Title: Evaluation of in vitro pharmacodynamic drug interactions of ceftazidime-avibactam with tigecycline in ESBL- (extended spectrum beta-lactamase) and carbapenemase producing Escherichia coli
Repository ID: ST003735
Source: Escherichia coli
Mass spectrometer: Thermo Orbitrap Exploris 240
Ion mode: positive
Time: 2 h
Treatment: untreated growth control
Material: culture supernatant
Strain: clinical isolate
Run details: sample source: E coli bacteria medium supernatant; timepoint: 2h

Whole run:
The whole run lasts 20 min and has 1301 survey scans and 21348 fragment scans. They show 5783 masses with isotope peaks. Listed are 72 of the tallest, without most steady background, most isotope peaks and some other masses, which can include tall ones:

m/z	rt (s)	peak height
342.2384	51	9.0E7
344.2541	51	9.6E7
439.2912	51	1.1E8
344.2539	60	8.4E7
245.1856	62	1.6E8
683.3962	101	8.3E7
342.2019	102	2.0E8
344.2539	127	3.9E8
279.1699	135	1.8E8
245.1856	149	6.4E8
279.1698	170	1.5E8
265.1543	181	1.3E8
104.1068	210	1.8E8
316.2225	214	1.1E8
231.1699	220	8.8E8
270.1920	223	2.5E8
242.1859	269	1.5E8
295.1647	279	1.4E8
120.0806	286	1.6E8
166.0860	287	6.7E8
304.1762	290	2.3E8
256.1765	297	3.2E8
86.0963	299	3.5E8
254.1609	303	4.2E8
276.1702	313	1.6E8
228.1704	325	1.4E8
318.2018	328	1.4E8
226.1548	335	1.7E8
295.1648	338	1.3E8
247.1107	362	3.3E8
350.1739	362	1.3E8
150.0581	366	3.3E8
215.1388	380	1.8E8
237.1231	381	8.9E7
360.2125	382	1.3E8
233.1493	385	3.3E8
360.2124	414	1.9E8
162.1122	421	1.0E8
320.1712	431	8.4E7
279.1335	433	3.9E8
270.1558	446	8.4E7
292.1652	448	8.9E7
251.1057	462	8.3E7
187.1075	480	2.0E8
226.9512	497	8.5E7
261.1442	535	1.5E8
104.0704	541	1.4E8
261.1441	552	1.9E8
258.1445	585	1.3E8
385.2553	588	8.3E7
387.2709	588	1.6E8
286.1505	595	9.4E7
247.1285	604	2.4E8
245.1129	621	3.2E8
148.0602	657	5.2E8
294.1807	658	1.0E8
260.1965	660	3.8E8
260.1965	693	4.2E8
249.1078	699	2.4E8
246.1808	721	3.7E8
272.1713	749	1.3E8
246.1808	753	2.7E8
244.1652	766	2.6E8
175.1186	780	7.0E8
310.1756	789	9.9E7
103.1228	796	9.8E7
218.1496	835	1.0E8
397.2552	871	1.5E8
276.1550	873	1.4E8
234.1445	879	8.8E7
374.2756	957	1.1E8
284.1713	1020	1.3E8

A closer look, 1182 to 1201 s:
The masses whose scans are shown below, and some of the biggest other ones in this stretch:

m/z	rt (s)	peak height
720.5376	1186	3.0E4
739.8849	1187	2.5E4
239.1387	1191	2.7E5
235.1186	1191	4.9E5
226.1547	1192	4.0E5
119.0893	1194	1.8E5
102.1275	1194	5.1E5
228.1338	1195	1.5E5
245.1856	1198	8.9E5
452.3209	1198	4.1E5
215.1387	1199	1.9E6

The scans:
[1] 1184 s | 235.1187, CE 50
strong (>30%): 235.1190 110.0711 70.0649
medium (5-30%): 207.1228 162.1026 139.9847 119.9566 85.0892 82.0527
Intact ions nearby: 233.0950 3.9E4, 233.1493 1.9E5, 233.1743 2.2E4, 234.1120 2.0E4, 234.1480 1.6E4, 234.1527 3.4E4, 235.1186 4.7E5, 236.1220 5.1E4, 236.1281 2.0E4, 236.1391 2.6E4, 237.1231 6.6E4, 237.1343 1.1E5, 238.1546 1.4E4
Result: Level 2: Cyclo(his-pro) | C11H14N4O2 | [M+H]+ | O=C1NC(Cc2cnc[nH]2)C(=O)N2CCCC12. Class: Carboxylic acids and derivatives.
Peak formulas, by exact mass:
70.0649 C4H8N+ (loss of C7H7N3O2)
110.0711 C5H8N3+ (loss of C6H7NO2)
162.1026 C9H12N3+ (loss of C2H3NO2)
207.1228 C10H15N4O+ (loss of CO)
235.1190 C11H15N4O2+ precursor

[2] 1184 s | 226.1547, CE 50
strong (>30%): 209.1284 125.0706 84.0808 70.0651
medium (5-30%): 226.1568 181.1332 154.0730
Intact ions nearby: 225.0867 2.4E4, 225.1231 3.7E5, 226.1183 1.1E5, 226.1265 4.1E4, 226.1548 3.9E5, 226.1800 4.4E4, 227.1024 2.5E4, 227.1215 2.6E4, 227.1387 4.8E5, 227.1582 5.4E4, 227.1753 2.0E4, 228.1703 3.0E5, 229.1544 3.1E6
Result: Likely formula C11H19N3O2 ([M+H]+, ion C11H20N3O2+). Likely class: Carboxylic acids and derivatives.
Peak formulas, by exact mass:
70.0651 C4H8N+ (loss of C7H12N2O2)
84.0808 C5H10N+ (loss of C6H10N2O2)
125.0706 C6H9N2O+ (loss of C5H11NO)
154.0730 C7H10N2O2+•
181.1332 C10H17N2O+ (loss of CH3NO)
209.1284 C11H17N2O2+ (loss of NH3)
226.1568 C11H20N3O2+ precursor

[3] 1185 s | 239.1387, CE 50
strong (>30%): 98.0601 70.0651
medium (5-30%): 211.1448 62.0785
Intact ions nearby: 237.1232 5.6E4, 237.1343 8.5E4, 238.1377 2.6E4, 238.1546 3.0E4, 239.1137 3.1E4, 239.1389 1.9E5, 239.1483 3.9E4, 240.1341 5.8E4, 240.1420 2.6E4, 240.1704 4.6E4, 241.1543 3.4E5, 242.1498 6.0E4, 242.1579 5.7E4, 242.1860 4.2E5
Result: Composition C12H19N2O3+; not identified further.
Peak formulas, by exact mass:
70.0651 C4H8N+ (loss of C8H11NO3)
98.0601 C5H8NO+ (loss of C7H11NO2)
211.1448 C11H19N2O2+ (loss of CO)

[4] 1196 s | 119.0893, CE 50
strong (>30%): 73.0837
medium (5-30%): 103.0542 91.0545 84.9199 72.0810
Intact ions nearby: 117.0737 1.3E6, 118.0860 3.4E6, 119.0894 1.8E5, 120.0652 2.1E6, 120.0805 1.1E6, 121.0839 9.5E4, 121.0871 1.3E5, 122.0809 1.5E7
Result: Mass differences fit CH2O2 to 73.0837. Formula: undetermined. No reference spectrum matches.

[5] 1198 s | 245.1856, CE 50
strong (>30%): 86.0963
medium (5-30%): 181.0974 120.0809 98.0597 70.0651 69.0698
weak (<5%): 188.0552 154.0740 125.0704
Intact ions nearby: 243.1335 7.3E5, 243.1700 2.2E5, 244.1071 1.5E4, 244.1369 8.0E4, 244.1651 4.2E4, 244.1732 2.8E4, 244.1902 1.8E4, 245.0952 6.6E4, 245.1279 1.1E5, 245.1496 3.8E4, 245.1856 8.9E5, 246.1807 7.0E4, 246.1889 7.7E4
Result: Tentatively H-Leu-Ile-OH, CCC(C)C(NC(=O)C(N)CC(C)C)C(=O)O or a related isomer (C12H24N2O3, [M+H]+). Likely class: Carboxylic acids and derivatives.
Peak formulas, by exact mass:
69.0698 C5H9+ (loss of C7H16N2O3)
70.0651 C4H8N+ (loss of C8H17NO3)
86.0963 C5H12N+ (loss of C7H13NO3)
98.0597 C5H8NO+ (loss of C7H17NO2)
120.0809 C8H10N+

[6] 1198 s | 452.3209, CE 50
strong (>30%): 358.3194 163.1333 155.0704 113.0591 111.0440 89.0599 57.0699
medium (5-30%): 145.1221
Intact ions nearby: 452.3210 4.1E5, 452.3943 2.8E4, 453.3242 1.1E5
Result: [M+NH4]+ of C22H42O8; probably Bis[2-(2-butoxyethoxy)ethyl] hexandioate, CCCCOCCOCCOC(=O)CCCCC(=O)OCCOCCOCCCC or a near isomer.
Chance of each structure for C22H42O8 [M+NH4]+:
0.35 Bis[2-(2-butoxyethoxy)ethyl] hexandioate, CCCCOCCOCCOC(=O)CCCCC(=O)OCCOCCOCCCC
0.03 bis[2-(2-butoxyethoxy)ethyl] 2-propylpropanedioate, CCCCOCCOCCOC(=O)C(CCC)C(=O)OCCOCCOCCCC
0.62 other
Peak formulas, by exact mass:
57.0699 C4H9+
89.0599 C4H9O2+
111.0440 C6H7O2+
113.0591 C6H9O2+
145.1221 C8H17O2+
155.0704 C8H11O3+
163.1333 C8H19O3+

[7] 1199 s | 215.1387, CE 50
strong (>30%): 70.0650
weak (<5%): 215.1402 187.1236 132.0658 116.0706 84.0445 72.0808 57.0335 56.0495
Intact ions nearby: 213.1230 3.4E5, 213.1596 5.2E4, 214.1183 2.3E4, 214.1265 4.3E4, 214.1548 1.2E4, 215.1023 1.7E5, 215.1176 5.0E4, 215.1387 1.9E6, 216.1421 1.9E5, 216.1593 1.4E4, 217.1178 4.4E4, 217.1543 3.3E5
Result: [M+H]+ of C10H18N2O3; probably H-Pro-Val-OH, CC(C)C(NC(=O)C1CCCN1)C(=O)O or a near isomer. Likely class: Carboxylic acids and derivatives.
Peak formulas, by exact mass:
70.0650 C4H8N+ (loss of C6H11NO3)
215.1402 C10H19N2O3+ precursor

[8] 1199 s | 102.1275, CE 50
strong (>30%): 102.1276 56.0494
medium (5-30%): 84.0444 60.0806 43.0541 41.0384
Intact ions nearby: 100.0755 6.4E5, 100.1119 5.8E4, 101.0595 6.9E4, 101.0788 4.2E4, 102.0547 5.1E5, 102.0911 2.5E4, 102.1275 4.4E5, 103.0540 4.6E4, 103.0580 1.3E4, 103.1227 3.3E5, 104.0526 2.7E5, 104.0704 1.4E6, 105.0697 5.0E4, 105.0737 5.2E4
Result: Likely formula C6H15N ([M+H]+, ion C6H16N+). The spectrum may be mixed.

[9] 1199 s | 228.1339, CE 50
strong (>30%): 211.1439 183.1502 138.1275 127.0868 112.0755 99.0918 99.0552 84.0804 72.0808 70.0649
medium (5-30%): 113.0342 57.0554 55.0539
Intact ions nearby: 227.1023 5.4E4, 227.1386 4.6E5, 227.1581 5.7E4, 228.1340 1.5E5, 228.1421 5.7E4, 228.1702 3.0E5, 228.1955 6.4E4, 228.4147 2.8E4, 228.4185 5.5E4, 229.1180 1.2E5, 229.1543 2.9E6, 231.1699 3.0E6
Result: Composition C10H18N3O3+; not identified further. This ion alone may not settle the call. The spectrum may be mixed.
Peak formulas, by exact mass:
55.0539 C4H7+ (loss of C6H11N3O3)
70.0649 C4H8N+ (loss of C6H10N2O3)
72.0808 C4H10N+ (loss of C6H8N2O3)
84.0804 C5H10N+ (loss of C5H8N2O3)
99.0552 C4H7N2O+ (loss of C6H11NO2)
99.0918 C5H11N2+ (loss of C5H7NO3)
112.0755 C6H10NO+ (loss of C4H8N2O2)
113.0342 C4H5N2O2+ (loss of C6H13NO)
127.0868 C6H11N2O+ (loss of C4H7NO2)
138.1275 C9H16N+ (loss of CH2N2O3)

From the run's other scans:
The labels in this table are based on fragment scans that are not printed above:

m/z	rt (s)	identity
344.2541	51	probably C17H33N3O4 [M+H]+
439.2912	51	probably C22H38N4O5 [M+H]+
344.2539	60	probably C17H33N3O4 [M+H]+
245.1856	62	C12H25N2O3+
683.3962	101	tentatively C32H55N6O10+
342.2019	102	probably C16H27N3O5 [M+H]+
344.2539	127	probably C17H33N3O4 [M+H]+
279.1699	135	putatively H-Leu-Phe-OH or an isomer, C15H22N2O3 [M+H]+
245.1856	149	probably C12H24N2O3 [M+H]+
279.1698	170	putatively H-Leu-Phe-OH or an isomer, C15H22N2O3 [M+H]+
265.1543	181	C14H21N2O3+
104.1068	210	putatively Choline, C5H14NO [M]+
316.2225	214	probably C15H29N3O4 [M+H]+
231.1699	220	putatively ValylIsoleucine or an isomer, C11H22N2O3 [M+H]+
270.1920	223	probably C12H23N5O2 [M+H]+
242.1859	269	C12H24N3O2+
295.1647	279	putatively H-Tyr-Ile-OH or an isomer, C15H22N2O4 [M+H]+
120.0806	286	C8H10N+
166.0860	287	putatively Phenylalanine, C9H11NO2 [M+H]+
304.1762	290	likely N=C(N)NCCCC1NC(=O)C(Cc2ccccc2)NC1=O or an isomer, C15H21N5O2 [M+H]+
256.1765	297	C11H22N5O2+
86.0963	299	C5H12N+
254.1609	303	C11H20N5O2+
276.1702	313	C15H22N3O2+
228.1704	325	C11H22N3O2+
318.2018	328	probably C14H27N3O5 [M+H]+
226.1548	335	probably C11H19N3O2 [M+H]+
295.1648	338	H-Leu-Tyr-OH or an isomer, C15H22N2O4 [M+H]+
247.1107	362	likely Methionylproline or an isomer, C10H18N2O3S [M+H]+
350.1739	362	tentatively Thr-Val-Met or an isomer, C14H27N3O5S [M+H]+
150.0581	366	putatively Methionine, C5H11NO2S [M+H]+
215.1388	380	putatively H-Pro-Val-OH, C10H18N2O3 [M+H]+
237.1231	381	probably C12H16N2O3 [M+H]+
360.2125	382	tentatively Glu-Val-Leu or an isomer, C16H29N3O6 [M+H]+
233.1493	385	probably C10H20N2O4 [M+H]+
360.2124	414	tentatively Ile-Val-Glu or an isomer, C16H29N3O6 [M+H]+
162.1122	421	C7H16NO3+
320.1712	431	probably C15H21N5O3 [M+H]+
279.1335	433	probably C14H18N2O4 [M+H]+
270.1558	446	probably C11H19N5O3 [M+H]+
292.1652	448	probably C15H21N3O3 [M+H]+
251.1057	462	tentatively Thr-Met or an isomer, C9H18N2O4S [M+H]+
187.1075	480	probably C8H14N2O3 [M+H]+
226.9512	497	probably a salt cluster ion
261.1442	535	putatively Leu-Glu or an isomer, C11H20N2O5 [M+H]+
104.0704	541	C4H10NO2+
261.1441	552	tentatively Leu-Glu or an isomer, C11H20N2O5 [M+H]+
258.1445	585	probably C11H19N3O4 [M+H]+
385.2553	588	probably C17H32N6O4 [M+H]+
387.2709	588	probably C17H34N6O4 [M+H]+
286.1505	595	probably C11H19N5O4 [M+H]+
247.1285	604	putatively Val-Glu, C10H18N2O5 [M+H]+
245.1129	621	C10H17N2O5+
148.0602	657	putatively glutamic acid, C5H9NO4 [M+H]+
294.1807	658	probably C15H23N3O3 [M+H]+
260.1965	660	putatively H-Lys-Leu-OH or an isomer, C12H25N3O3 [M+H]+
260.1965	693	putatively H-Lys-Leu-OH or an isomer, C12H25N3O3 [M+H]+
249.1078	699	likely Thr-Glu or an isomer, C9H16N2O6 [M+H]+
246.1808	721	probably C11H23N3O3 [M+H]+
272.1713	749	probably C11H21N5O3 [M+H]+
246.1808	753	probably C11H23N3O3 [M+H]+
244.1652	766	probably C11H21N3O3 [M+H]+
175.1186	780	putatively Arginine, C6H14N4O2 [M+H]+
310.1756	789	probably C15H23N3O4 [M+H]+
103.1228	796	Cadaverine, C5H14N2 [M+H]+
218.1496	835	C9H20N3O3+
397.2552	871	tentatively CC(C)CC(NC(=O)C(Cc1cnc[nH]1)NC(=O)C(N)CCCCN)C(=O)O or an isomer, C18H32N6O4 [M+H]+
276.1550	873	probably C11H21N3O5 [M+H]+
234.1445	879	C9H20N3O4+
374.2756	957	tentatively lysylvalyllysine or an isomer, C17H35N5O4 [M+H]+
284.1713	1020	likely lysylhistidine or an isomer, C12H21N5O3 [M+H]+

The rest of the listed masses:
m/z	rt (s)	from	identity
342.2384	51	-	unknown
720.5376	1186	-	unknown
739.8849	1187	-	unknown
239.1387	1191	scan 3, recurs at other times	C12H19N2O3+ (perhaps background, or a peak's tail)
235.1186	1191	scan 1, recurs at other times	putatively Cyclo(his-pro), C11H14N4O2 [M+H]+ (perhaps background, or a peak's tail)
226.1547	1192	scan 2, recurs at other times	probably C11H19N3O2 [M+H]+ (perhaps background, or a peak's tail)
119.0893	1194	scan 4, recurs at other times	unknown (perhaps background, or a peak's tail)
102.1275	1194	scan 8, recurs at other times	probably C6H15N [M+H]+ (the spectrum may be mixed) (perhaps background, or a peak's tail)
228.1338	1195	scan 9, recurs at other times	probably C10H18N3O3+ (the spectrum may be mixed) (perhaps background, or a peak's tail)
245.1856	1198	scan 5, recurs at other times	tentatively H-Leu-Ile-OH or an isomer, C12H24N2O3 [M+H]+ (perhaps background, or a peak's tail)
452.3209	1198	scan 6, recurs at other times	likely Bis[2-(2-butoxyethoxy)ethyl] hexandioate or an isomer, C22H42O8 [M+NH4]+, usually a lab contaminant (perhaps background, or a peak's tail)
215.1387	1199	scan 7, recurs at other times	likely H-Pro-Val-OH or an isomer, C10H18N2O3 [M+H]+ (perhaps background, or a peak's tail)